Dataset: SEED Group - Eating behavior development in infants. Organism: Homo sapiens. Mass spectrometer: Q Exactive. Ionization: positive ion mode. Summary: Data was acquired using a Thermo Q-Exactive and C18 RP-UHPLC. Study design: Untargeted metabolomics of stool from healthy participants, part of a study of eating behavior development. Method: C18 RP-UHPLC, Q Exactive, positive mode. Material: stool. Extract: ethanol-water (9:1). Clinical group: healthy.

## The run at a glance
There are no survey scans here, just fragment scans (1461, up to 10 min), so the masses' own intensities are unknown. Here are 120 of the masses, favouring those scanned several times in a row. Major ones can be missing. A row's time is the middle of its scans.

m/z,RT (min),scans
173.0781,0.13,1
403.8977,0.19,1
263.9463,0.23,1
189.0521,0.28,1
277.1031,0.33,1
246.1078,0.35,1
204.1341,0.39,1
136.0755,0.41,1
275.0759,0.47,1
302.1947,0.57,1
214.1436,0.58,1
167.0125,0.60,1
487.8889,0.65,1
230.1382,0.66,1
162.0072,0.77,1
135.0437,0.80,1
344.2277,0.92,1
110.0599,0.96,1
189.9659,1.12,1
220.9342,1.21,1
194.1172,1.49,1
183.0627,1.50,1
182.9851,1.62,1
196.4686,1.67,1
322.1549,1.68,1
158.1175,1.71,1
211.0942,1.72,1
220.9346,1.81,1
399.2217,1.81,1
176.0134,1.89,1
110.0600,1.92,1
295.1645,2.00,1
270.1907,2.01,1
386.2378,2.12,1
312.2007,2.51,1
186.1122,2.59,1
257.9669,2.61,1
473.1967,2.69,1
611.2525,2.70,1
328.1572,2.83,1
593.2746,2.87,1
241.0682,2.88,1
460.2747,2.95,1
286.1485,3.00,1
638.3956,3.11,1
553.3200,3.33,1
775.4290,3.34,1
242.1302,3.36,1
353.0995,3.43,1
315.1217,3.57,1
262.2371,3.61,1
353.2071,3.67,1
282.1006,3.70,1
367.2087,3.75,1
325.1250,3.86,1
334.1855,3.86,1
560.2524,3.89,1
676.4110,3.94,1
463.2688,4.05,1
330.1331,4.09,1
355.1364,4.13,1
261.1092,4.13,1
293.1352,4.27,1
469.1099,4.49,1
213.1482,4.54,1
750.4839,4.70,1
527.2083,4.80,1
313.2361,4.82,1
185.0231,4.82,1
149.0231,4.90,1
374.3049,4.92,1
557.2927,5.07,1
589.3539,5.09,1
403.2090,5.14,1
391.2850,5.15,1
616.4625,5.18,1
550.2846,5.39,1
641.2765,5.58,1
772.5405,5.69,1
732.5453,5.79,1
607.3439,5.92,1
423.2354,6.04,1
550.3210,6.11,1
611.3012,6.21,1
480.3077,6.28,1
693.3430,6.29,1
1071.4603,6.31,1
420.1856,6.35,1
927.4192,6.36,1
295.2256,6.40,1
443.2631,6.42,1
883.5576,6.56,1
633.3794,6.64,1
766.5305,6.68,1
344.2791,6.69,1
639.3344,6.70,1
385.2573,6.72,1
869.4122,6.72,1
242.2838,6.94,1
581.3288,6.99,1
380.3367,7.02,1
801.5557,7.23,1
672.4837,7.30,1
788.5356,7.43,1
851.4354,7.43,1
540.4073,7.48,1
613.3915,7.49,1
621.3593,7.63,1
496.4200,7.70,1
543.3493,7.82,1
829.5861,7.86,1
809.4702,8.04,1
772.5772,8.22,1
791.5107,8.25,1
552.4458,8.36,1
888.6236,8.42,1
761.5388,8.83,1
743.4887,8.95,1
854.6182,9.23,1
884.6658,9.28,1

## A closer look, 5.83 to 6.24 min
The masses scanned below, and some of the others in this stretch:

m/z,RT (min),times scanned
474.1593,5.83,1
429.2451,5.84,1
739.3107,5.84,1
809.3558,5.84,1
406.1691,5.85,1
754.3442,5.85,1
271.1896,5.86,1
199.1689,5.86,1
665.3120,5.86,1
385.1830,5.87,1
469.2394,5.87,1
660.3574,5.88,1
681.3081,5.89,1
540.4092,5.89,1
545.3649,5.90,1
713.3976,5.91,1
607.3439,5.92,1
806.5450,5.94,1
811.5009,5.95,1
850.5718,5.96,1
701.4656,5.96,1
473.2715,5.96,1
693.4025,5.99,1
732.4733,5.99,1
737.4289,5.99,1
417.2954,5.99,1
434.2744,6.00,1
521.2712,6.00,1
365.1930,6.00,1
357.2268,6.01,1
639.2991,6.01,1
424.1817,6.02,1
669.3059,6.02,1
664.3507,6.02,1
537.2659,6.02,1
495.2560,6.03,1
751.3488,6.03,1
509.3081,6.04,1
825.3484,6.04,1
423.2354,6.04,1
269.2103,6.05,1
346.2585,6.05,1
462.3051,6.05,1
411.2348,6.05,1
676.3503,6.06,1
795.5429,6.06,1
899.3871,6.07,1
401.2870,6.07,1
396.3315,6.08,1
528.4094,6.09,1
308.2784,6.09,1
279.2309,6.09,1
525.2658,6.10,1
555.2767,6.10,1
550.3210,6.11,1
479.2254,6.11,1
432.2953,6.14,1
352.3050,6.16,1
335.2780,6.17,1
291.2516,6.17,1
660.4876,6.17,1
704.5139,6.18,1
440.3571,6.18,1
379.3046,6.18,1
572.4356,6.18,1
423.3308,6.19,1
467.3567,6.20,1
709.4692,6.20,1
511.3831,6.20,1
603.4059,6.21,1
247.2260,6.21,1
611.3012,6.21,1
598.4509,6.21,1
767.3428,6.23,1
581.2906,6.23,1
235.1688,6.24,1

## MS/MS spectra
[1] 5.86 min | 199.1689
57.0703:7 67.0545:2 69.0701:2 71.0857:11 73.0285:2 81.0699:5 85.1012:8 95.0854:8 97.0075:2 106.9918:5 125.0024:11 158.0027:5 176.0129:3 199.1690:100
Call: Tentative composition C12H23O2+.
Peak assignments:
199.1690 C12H23O2+ (precursor)
95.0854 C7H11+
85.1012 C6H13+
81.0699 C6H9+
73.0285 C3H5O2+
71.0857 C5H11+
69.0701 C5H9+
67.0545 C5H7+
57.0703 C4H9+

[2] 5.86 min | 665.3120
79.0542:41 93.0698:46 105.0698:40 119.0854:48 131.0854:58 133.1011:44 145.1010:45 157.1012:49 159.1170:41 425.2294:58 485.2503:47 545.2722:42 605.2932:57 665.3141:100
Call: Ion C32H50NaO13+, likely [M+Na]+ of C32H50O13; structure open. This ion alone may not settle the call.
Peak assignments:
665.3141 C32H50NaO13+ (precursor)
605.2932 C30H46NaO11+
485.2503 C26H38NaO7+
425.2294 C24H34NaO5+
159.1170 C12H15+
157.1012 C12H13+
145.1010 C11H13+
131.0854 C10H11+
119.0854 C9H11+
105.0698 C8H9+
93.0698 C7H9+
79.0542 C6H7+

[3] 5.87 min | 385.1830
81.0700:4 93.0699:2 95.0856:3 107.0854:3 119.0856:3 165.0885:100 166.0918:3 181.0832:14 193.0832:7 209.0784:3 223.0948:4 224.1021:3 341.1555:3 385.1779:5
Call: Tentative formulas, best first: C17H30NaO8+ 0.25.

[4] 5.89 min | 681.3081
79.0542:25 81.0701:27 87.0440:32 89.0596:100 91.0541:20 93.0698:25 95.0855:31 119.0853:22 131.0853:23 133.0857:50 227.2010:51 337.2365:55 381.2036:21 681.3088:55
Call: Low-mass fragments fit 131.0853 C10H11+, 119.0853 C9H11+, 95.0855 C7H11+, 93.0698 C7H9+, 91.0541 C7H7+, 89.0596 C4H9O2+, 87.0440 C4H7O2+, 81.0701 C6H9+, 79.0542 C6H7+. Tentative formulas, best first: C32H50NaO14+ 0.26.

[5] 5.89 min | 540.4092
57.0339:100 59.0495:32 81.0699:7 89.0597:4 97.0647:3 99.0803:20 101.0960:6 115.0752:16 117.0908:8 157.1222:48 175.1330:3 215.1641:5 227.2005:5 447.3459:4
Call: Ion C27H58NO9+, likely [M+NH4]+ of C27H54O9; structure open.
Ranked candidates for C27H54O9 [M+NH4]+:
C=CCOCC(C)OCC(C)OCC(C)OCC(C)OCC(C)OCC(C)OCC(C)OCC(C)O (in silico) (19%)
C=CCOC(C)COC(C)COC(C)COC(C)COC(C)COC(C)COC(C)COC(C)CO (in silico) (3%)
other (78%)
Peak assignments:
227.2005 C14H27O2+
215.1641 C12H23O3+
157.1222 C9H17O2+
117.0908 C6H13O2+
115.0752 C6H11O2+
101.0960 C6H13O+
99.0803 C6H11O+
89.0597 C4H9O2+
81.0699 C6H9+
59.0495 C3H7O+
57.0339 C3H5O+

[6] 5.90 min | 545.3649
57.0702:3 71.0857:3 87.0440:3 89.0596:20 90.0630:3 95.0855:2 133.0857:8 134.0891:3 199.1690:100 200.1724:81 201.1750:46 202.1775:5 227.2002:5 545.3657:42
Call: Appears at about the same time as scan 5, and the two masses fit one molecule, C27H54O9, as [M+NH4]+ there and [M+Na]+ here. So this ion is probably C27H54NaO9+.

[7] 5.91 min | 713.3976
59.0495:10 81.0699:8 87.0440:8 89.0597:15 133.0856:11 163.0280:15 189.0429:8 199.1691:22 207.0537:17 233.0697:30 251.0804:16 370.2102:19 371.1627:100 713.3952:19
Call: Low-mass fragments fit 89.0597 C4H9O2+, 87.0440 C4H7O2+, 81.0699 C6H9+, 59.0495 C3H7O+.

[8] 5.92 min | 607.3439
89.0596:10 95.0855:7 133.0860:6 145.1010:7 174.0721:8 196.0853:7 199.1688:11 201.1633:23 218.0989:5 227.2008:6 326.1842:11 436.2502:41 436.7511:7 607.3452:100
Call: Tentative composition C29H47N6O8+. This spectrum alone may not be enough to confirm it.
Peak assignments:
607.3452 C29H47N6O8+ (precursor)
227.2008 C14H27O2+
201.1633 C15H21+
199.1688 C12H23O2+
145.1010 C11H13+
95.0855 C7H11+

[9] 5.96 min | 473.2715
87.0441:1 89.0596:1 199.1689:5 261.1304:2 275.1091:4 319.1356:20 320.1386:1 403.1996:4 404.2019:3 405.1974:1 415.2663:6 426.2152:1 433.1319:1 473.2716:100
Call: [M+Na]+ of C22H42O9; best candidate, uncertain: CCCCCCCCCC(=O)OCCOCCOCCOCCOCCOCC(=O)O.
Ranked candidates for C22H42O9 [M+Na]+:
CCCCCCCCCC(=O)OCCOCCOCCOCCOCCOCC(=O)O (69%)
other (31%)
Peak assignments:
473.2716 C22H42NaO9+ (precursor)
415.2663 C20H40NaO7+
319.1356 C12H24NaO8+
275.1091 C10H20NaO7+
261.1304 C10H22NaO6+
199.1689 C12H23O2+
89.0596 C4H9O2+
87.0441 C4H7O2+

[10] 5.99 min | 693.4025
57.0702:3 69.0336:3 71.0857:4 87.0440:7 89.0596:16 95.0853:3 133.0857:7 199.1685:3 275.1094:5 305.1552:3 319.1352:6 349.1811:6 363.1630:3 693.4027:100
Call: [M+Na]+ of C32H62O14; best candidate, uncertain: CCCCCCCCCC(=O)OCCOCCOCCOCCOCCOCCOCCOCCOCCOCCOCC(=O)O.
Ranked candidates for C32H62O14 [M+Na]+:
CCCCCCCCCC(=O)OCCOCCOCCOCCOCCOCCOCCOCCOCCOCCOCC(=O)O (59%)
other (41%)
Peak assignments:
693.4027 C32H62NaO14+ (precursor)
349.1811 C23H25O3+
319.1352 C12H24NaO8+
275.1094 C10H20NaO7+
199.1685 C12H23O2+
95.0853 C7H11+
89.0596 C4H9O2+
87.0440 C4H7O2+
71.0857 C5H11+
69.0336 C4H5O+
57.0702 C4H9+

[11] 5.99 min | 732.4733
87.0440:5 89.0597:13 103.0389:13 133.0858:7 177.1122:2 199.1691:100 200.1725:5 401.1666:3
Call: [M+NH4]+ of C34H66O15; best candidate, uncertain: CCCCCCCCCC(=O)OCCOCCOCCOCCOCCOCCOCCOCCOCCOCCOCCOCC(=O)O. Likely class: Carboxylic acids and derivatives.
Ranked candidates for C34H66O15 [M+NH4]+:
CCCCCCCCCC(=O)OCCOCCOCCOCCOCCOCCOCCOCCOCCOCCOCCOCC(=O)O (56%)
CCCCCCCCCC(=O)OCCOC(=O)COCCOCCOCCOCCOCCOCCOCCOCCOCCOCCO (in silico) (5%)
other (39%)
Peak assignments:
199.1691 C12H23O2+
103.0389 C4H7O3+
89.0597 C4H9O2+
87.0440 C4H7O2+

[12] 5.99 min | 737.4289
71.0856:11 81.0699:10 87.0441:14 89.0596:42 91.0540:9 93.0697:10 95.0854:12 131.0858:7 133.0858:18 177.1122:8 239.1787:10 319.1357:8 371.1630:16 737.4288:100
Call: Elutes with scan 11, and the two masses fit one molecule, C34H66O15, as [M+NH4]+ there and [M+Na]+ here. [M+Na]+ of C34H66O15; best candidate, uncertain: CCCCCCCCCC(=O)OCCOCCOCCOCCOCCOCCOCCOCCOCCOCCOCCOCC(=O)O. This ion alone may not settle the call.
Peak assignments:
737.4288 C34H66NaO15+ (precursor)
319.1357 C12H24NaO8+
239.1787 C18H23+
177.1122 C8H17O4+
131.0858 C10H11+
95.0854 C7H11+
93.0697 C7H9+
91.0540 C7H7+
89.0596 C4H9O2+
87.0441 C4H7O2+
81.0699 C6H9+
71.0856 C5H11+

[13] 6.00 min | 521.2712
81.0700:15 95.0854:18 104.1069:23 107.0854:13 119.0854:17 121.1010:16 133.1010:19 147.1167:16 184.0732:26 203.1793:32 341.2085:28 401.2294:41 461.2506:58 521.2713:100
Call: Mass differences fit C2H4O2 to 461.2506, C6H12O6 to 341.2085. Low-mass fragments fit 147.1167 C11H15+, 121.1010 C9H13+, 119.0854 C9H11+, 107.0854 C8H11+, 104.1069 C5H14NO+, 95.0854 C7H11+, 81.0700 C6H9+. Tentative formulas, best first: C23H41N2O11+ 0.12.

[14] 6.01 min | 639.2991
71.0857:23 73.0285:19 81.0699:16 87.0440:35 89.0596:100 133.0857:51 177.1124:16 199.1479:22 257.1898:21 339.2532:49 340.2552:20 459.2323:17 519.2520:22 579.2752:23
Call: Low-mass fragments fit 89.0596 C4H9O2+, 87.0440 C4H7O2+, 81.0699 C6H9+, 73.0285 C3H5O2+, 71.0857 C5H11+.

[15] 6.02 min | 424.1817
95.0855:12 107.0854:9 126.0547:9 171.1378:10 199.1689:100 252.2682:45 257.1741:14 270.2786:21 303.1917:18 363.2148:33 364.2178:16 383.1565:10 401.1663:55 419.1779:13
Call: Low-mass fragments fit 171.1378 C10H19O2+, 126.0547 C6H8NO2+, 107.0854 C8H11+, 95.0855 C7H11+.

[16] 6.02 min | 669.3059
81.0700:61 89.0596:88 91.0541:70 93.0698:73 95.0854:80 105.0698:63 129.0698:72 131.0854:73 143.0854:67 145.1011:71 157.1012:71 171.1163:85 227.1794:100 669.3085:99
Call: Low-mass fragments fit 171.1163 C13H15+, 157.1012 C12H13+, 145.1011 C11H13+, 143.0854 C11H11+, 131.0854 C10H11+, 129.0698 C10H9+, 105.0698 C8H9+, 95.0854 C7H11+, 93.0698 C7H9+, 91.0541 C7H7+, 89.0596 C4H9O2+, 81.0700 C6H9+. Tentative formulas, best first: C40H45O9+ 0.37; C28H49N2O16+ 0.34.

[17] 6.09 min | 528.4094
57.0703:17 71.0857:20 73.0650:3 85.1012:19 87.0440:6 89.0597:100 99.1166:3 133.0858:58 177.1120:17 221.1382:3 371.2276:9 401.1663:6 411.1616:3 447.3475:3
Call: Likely CCCCCCCCCCOCCOCCOCCOCCOCCOCCOCCOCCO or a close isomer (C26H54O9, [M+NH4]+).
Peak assignments:
371.2276 C16H35O9+
177.1120 C8H17O4+
89.0597 C4H9O2+
87.0440 C4H7O2+
85.1012 C6H13+
71.0857 C5H11+
57.0703 C4H9+

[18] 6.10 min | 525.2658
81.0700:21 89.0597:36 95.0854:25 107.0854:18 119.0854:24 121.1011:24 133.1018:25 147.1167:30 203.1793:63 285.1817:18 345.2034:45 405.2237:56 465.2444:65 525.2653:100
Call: Mass differences fit C2H4O2 to 465.2444, C6H12O6 to 345.2034. Low-mass fragments fit 147.1167 C11H15+, 121.1011 C9H13+, 119.0854 C9H11+, 107.0854 C8H11+, 95.0854 C7H11+, 89.0597 C4H9O2+, 81.0700 C6H9+. Tentative formulas, best first: C22H41N2O12+ 0.29.

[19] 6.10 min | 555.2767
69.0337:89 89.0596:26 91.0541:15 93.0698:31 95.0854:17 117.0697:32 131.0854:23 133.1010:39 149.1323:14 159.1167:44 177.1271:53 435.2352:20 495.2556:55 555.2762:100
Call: Tentative composition C26H44NaO11+. This ion alone may not settle the call.
Peak assignments:
555.2762 C26H44NaO11+ (precursor)
495.2556 C24H40NaO9+
177.1271 C12H17O+
159.1167 C12H15+
149.1323 C11H17+
131.0854 C10H11+
117.0697 C9H9+
95.0854 C7H11+
93.0698 C7H9+
91.0541 C7H7+
89.0596 C4H9O2+
69.0337 C4H5O+

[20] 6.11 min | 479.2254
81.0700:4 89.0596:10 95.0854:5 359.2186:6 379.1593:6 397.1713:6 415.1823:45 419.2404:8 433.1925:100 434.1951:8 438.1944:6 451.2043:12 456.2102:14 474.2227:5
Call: Low-mass fragments fit 95.0854 C7H11+, 89.0596 C4H9O2+.

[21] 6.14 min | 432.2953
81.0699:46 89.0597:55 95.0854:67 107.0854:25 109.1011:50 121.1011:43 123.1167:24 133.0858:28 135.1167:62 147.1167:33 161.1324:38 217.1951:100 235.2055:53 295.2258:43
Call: Ion C22H42NO7+, likely [M+NH4]+ of C22H38O7; structure open.
Peak assignments:
295.2258 C18H31O3+
235.2055 C16H27O+
217.1951 C16H25+
161.1324 C12H17+
147.1167 C11H15+
135.1167 C10H15+
123.1167 C9H15+
121.1011 C9H13+
109.1011 C8H13+
107.0854 C8H11+
95.0854 C7H11+
89.0597 C4H9O2+
81.0699 C6H9+

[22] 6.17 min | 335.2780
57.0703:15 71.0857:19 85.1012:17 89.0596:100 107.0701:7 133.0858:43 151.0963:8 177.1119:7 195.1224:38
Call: Tentatively 2-[2-[2-(2-decoxyethoxy)ethoxy]ethoxy]ethanol, CCCCCCCCCCOCCOCCOCCOCCO or a related isomer (C18H38O5, [M+H]+).
Peak assignments:
195.1224 C8H19O5+
151.0963 C6H15O4+
107.0701 C4H11O3+
85.1012 C6H13+
71.0857 C5H11+
57.0703 C4H9+

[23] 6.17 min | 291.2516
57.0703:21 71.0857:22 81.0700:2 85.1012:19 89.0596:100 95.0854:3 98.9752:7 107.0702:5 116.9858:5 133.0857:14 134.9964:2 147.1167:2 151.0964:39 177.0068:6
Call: Tentatively 2-[2-(2-decoxyethoxy)ethoxy]ethanol, CCCCCCCCCCOCCOCCOCCO or a related isomer (C16H34O4, [M+H]+). Likely class: Organooxygen compounds.
Peak assignments:
151.0964 C6H15O4+
107.0702 C4H11O3+
85.1012 C6H13+
71.0857 C5H11+
57.0703 C4H9+

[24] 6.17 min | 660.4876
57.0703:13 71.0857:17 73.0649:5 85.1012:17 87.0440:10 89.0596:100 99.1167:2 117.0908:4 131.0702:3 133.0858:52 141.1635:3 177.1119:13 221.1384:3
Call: Tentatively CCCCCCCCCCOCCOCCOCCOCCOCCOCCOCCOCCOCCOCCOCCO or a related isomer (C32H66O12, [M+NH4]+).
Peak assignments:
177.1119 C8H17O4+
117.0908 C6H13O2+
89.0596 C4H9O2+
87.0440 C4H7O2+
85.1012 C6H13+
73.0649 C4H9O+
71.0857 C5H11+
57.0703 C4H9+

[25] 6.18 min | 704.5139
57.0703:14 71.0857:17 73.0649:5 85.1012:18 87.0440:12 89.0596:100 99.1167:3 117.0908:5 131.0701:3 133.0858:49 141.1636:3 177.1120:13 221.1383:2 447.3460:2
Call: Tentatively CCCCCCCCCCOCCOCCOCCOCCOCCOCCOCCOCCOCCOCCOCCOCCO or a related isomer (C34H70O13, [M+NH4]+).
Peak assignments:
177.1120 C8H17O4+
117.0908 C6H13O2+
89.0596 C4H9O2+
87.0440 C4H7O2+
85.1012 C6H13+
73.0649 C4H9O+
71.0857 C5H11+
57.0703 C4H9+

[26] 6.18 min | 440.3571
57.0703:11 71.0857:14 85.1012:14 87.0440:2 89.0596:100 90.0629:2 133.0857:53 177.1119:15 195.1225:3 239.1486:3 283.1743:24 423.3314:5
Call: Tentatively CCCCCCCCCCOCCOCCOCCOCCOCCOCCO or a related isomer (C22H46O7, [M+NH4]+).
Peak assignments:
423.3314 C22H47O7+
283.1743 C12H27O7+
177.1119 C8H17O4+
89.0596 C4H9O2+
85.1012 C6H13+
71.0857 C5H11+
57.0703 C4H9+

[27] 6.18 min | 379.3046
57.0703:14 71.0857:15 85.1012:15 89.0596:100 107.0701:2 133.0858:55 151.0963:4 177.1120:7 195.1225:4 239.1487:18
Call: Tentatively 2-[2-[2-[2-(2-decoxyethoxy)ethoxy]ethoxy]ethoxy]ethanol, CCCCCCCCCCOCCOCCOCCOCCOCCO or a related isomer (C20H42O6, [M+H]+). Likely class: Organooxygen compounds.
Peak assignments:
239.1487 C10H23O6+
195.1225 C8H19O5+
177.1120 C8H17O4+
151.0963 C6H15O4+
89.0596 C4H9O2+
85.1012 C6H13+
71.0857 C5H11+
57.0703 C4H9+

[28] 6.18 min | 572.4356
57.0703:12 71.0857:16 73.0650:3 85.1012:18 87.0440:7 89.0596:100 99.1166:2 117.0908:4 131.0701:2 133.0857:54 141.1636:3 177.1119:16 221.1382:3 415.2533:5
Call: Tentatively CCCCCCCCCCOCCOCCOCCOCCOCCOCCOCCOCCOCCO or a related isomer (C28H58O10, [M+NH4]+). Likely class: Organooxygen compounds.
Peak assignments:
415.2533 C18H39O10+
177.1119 C8H17O4+
89.0596 C4H9O2+
87.0440 C4H7O2+
85.1012 C6H13+
71.0857 C5H11+
57.0703 C4H9+

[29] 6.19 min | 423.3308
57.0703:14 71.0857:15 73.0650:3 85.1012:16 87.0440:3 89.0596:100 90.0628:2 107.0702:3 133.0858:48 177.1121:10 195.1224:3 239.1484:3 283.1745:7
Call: Comes out with scan 26, and the two masses fit one molecule, C22H46O7, as [M+NH4]+ there and [M+H]+ here. Tentatively CCCCCCCCCCOCCOCCOCCOCCOCCOCCO or a related isomer (C22H46O7, [M+H]+).
Peak assignments:
283.1745 C12H27O7+
177.1121 C8H17O4+
89.0596 C4H9O2+
85.1012 C6H13+
71.0857 C5H11+
57.0703 C4H9+

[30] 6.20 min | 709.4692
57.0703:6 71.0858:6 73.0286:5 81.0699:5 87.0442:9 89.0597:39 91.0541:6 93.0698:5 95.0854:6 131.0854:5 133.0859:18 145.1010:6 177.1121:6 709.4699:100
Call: Comes out with scan 25, and together they fit one molecule, C34H70O13, as [M+NH4]+ there and [M+Na]+ here. The ion is then C34H70NaO13+.
Peak assignments:
709.4699 C34H70NaO13+ (precursor)
177.1121 C8H17O4+
145.1010 C11H13+
131.0854 C10H11+
95.0854 C7H11+
93.0698 C7H9+
91.0541 C7H7+
89.0597 C4H9O2+
87.0442 C4H7O2+
81.0699 C6H9+
73.0286 C3H5O2+
71.0858 C5H11+
57.0703 C4H9+

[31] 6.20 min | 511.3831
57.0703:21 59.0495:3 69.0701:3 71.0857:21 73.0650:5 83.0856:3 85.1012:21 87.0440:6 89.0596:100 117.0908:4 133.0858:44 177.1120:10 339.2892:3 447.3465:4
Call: Tentatively CCCCCCCCCCOCCOCCOCCOCCOCCOCCOCCOCCO or a related isomer (C26H54O9, [M+H]+). Likely class: Organooxygen compounds.
Peak assignments:
177.1120 C8H17O4+
117.0908 C6H13O2+
89.0596 C4H9O2+
87.0440 C4H7O2+
85.1012 C6H13+
73.0650 C4H9O+
71.0857 C5H11+
57.0703 C4H9+

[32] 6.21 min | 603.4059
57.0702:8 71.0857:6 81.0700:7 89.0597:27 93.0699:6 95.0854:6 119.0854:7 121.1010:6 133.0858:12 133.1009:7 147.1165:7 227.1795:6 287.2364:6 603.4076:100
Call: Low-mass fragments fit 147.1165 C11H15+, 121.1010 C9H13+, 119.0854 C9H11+, 95.0854 C7H11+, 93.0699 C7H9+, 89.0597 C4H9O2+, 81.0700 C6H9+, 71.0857 C5H11+, 57.0702 C4H9+.

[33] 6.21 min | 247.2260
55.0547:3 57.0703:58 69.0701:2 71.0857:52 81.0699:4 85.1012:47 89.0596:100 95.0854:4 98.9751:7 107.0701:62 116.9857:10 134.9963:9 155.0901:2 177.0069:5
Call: Tentatively 2-(2-decoxyethoxy)ethanol, CCCCCCCCCCOCCOCCO or a related isomer (C14H30O3, [M+H]+). Likely class: Organooxygen compounds.
Peak assignments:
107.0701 C4H11O3+
85.1012 C6H13+
71.0857 C5H11+
57.0703 C4H9+

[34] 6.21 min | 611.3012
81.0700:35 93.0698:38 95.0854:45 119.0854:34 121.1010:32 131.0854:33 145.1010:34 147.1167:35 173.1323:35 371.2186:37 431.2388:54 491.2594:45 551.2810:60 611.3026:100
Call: Mass differences fit C2H4O2 to 551.2810, C6H12O6 to 431.2388. Low-mass fragments fit 173.1323 C13H17+, 147.1167 C11H15+, 145.1010 C11H13+, 131.0854 C10H11+, 121.1010 C9H13+, 119.0854 C9H11+, 95.0854 C7H11+, 93.0698 C7H9+, 81.0700 C6H9+. Tentative formulas, best first: C26H47N2O14+ 0.22.

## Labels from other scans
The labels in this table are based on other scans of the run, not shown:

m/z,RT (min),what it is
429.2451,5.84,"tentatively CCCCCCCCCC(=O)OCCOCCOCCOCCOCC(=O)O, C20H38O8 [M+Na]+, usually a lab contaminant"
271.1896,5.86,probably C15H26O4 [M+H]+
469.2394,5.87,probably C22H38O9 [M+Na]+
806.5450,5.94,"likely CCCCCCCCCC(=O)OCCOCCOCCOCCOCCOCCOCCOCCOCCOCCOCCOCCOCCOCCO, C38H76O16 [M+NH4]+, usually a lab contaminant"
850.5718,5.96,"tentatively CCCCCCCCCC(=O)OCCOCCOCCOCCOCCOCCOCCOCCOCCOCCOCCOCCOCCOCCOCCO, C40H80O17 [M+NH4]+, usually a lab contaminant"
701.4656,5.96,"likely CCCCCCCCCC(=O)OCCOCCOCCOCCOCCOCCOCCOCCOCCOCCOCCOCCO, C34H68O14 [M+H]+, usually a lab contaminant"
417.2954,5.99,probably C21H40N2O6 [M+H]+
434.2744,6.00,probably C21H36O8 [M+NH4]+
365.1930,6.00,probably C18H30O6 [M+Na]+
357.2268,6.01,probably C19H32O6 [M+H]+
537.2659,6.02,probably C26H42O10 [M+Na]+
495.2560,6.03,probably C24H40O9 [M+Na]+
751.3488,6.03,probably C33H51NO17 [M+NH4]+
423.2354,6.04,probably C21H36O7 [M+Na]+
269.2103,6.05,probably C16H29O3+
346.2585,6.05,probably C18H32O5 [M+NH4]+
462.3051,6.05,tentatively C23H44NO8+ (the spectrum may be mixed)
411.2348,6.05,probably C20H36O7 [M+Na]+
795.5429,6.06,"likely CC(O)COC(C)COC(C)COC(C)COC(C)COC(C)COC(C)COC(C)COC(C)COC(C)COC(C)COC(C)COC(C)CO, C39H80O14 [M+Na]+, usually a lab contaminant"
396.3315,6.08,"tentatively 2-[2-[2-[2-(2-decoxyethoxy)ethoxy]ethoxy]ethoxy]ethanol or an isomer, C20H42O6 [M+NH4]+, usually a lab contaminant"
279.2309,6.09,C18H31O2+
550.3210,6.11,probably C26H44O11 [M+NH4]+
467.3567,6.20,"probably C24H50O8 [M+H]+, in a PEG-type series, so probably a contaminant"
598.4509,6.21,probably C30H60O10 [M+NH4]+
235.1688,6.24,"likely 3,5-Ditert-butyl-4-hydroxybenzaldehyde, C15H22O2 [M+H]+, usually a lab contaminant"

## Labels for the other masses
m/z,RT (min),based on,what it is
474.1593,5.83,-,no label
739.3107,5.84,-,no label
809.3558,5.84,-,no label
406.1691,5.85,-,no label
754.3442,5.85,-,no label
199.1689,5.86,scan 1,tentatively C12H23O2+
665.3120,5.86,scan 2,probably C32H50O13 [M+Na]+
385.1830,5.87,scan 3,no label
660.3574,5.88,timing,probably [M+NH4]+ of the molecule that gives 665.3120 (C32H50O13)
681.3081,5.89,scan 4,no label
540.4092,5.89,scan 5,probably C27H54O9 [M+NH4]+
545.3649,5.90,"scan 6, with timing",probably [M+Na]+ of the molecule that gives 540.4092 (C27H54O9)
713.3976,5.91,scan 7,no label
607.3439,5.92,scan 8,tentatively C29H47N6O8+
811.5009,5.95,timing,"probably [M+Na]+ of the molecule that gives 806.5450 (C38H76O16), usually a lab contaminant"
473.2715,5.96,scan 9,"tentatively CCCCCCCCCC(=O)OCCOCCOCCOCCOCCOCC(=O)O, C22H42O9 [M+Na]+, usually a lab contaminant"
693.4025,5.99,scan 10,"tentatively CCCCCCCCCC(=O)OCCOCCOCCOCCOCCOCCOCCOCCOCCOCCOCC(=O)O, C32H62O14 [M+Na]+, usually a lab contaminant"
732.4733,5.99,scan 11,"tentatively CCCCCCCCCC(=O)OCCOCCOCCOCCOCCOCCOCCOCCOCCOCCOCCOCC(=O)O, C34H66O15 [M+NH4]+, usually a lab contaminant"
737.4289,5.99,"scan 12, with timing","probably [M+Na]+ of the molecule that gives 732.4733 (C34H66O15), usually a lab contaminant"
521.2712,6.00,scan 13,no label
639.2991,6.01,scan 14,no label
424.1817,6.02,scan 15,no label
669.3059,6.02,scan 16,no label
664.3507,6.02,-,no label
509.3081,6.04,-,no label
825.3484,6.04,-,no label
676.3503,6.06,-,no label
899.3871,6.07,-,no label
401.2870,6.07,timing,"probably [M+Na]+ of the molecule that gives 396.3315 (C20H42O6), usually a lab contaminant"
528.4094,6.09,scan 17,"likely CCCCCCCCCCOCCOCCOCCOCCOCCOCCOCCOCCO or an isomer, C26H54O9 [M+NH4]+, usually a lab contaminant"
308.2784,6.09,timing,"probably [M+NH4]+ of the molecule that gives 291.2516 (tentatively 2-[2-(2-decoxyethoxy)ethoxy]ethanol or an isomer), usually a lab contaminant"
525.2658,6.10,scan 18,no label
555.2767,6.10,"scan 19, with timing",probably [M+Na]+ of the molecule that gives 550.3210 (C26H44O11)
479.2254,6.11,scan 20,no label
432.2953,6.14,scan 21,probably C22H38O7 [M+NH4]+
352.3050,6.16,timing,"probably [M+NH4]+ of the molecule that gives 335.2780 (C18H38O5), usually a lab contaminant"
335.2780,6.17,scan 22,"tentatively 2-[2-[2-(2-decoxyethoxy)ethoxy]ethoxy]ethanol or an isomer, C18H38O5 [M+H]+, usually a lab contaminant"
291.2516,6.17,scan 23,"tentatively 2-[2-(2-decoxyethoxy)ethoxy]ethanol or an isomer, C16H34O4 [M+H]+, usually a lab contaminant"
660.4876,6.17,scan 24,"tentatively CCCCCCCCCCOCCOCCOCCOCCOCCOCCOCCOCCOCCOCCOCCO or an isomer, C32H66O12 [M+NH4]+, usually a lab contaminant"
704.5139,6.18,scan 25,"tentatively CCCCCCCCCCOCCOCCOCCOCCOCCOCCOCCOCCOCCOCCOCCOCCO or an isomer, C34H70O13 [M+NH4]+, usually a lab contaminant"
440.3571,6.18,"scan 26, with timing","probably [M+NH4]+ of the molecule that gives 423.3308 (tentatively CCCCCCCCCCOCCOCCOCCOCCOCCOCCO or an isomer), usually a lab contaminant"
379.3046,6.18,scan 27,"tentatively 2-[2-[2-[2-(2-decoxyethoxy)ethoxy]ethoxy]ethoxy]ethanol or an isomer, C20H42O6 [M+H]+, usually a lab contaminant"
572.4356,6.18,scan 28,"tentatively CCCCCCCCCCOCCOCCOCCOCCOCCOCCOCCOCCOCCO or an isomer, C28H58O10 [M+NH4]+, usually a lab contaminant"
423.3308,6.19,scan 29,"tentatively CCCCCCCCCCOCCOCCOCCOCCOCCOCCO or an isomer, C22H46O7 [M+H]+, usually a lab contaminant"
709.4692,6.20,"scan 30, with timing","probably [M+Na]+ of the molecule that gives 704.5139 (C34H70O13), usually a lab contaminant"
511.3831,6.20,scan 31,"tentatively CCCCCCCCCCOCCOCCOCCOCCOCCOCCOCCOCCO or an isomer, C26H54O9 [M+H]+, usually a lab contaminant"
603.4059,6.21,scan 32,no label
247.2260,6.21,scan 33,"tentatively 2-(2-decoxyethoxy)ethanol or an isomer, C14H30O3 [M+H]+, usually a lab contaminant"
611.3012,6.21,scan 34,no label
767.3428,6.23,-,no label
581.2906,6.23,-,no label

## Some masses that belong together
- At 5.86 min, 2 masses probably come from one molecule, C32H50O13: 665.3120 [M+Na]+ and 660.3574 [M+NH4]+.
- At 5.89 min, 2 masses probably come from one molecule, C27H54O9: 540.4092 [M+NH4]+ and 545.3649 [M+Na]+.
- At 5.94 min, 2 masses probably come from one molecule, likely CCCCCCCCCC(=O)OCCOCCOCCOCCOCCOCCOCCOCCOCCOCCOCCOCCOCCOCCO (C38H76O16), usually a lab contaminant: 806.5450 [M+NH4]+ and 811.5009 [M+Na]+.
- At 5.99 min, 2 masses probably come from one molecule, tentatively CCCCCCCCCC(=O)OCCOCCOCCOCCOCCOCCOCCOCCOCCOCCOCCOCC(=O)O (C34H66O15), usually a lab contaminant: 732.4733 [M+NH4]+ and 737.4289 [M+Na]+.
- At 6.08 min, 2 masses probably come from one molecule, tentatively 2-[2-[2-[2-(2-decoxyethoxy)ethoxy]ethoxy]ethoxy]ethanol or an isomer (C20H42O6), usually a lab contaminant: 396.3315 [M+NH4]+ and 401.2870 [M+Na]+.
- At 6.11 min, 2 masses probably come from one molecule, C26H44O11: 550.3210 [M+NH4]+ and 555.2767 [M+Na]+.
- At 6.17 min, 2 masses probably come from one molecule, tentatively 2-[2-[2-(2-decoxyethoxy)ethoxy]ethoxy]ethanol or an isomer (C18H38O5), usually a lab contaminant: 335.2780 [M+H]+ and 352.3050 [M+NH4]+.
- At 6.17 min, 2 masses probably come from one molecule, tentatively 2-[2-(2-decoxyethoxy)ethoxy]ethanol or an isomer (C16H34O4), usually a lab contaminant: 291.2516 [M+H]+ and 308.2784 [M+NH4]+.
- At 6.18 min, 2 masses probably come from one molecule, tentatively CCCCCCCCCCOCCOCCOCCOCCOCCOCCOCCOCCOCCOCCOCCOCCO or an isomer (C34H70O13), usually a lab contaminant: 704.5139 [M+NH4]+ and 709.4692 [M+Na]+.
- At 6.19 min, 2 masses probably come from one molecule, tentatively CCCCCCCCCCOCCOCCOCCOCCOCCOCCO or an isomer (C22H46O7), usually a lab contaminant: 423.3308 [M+H]+ and 440.3571 [M+NH4]+.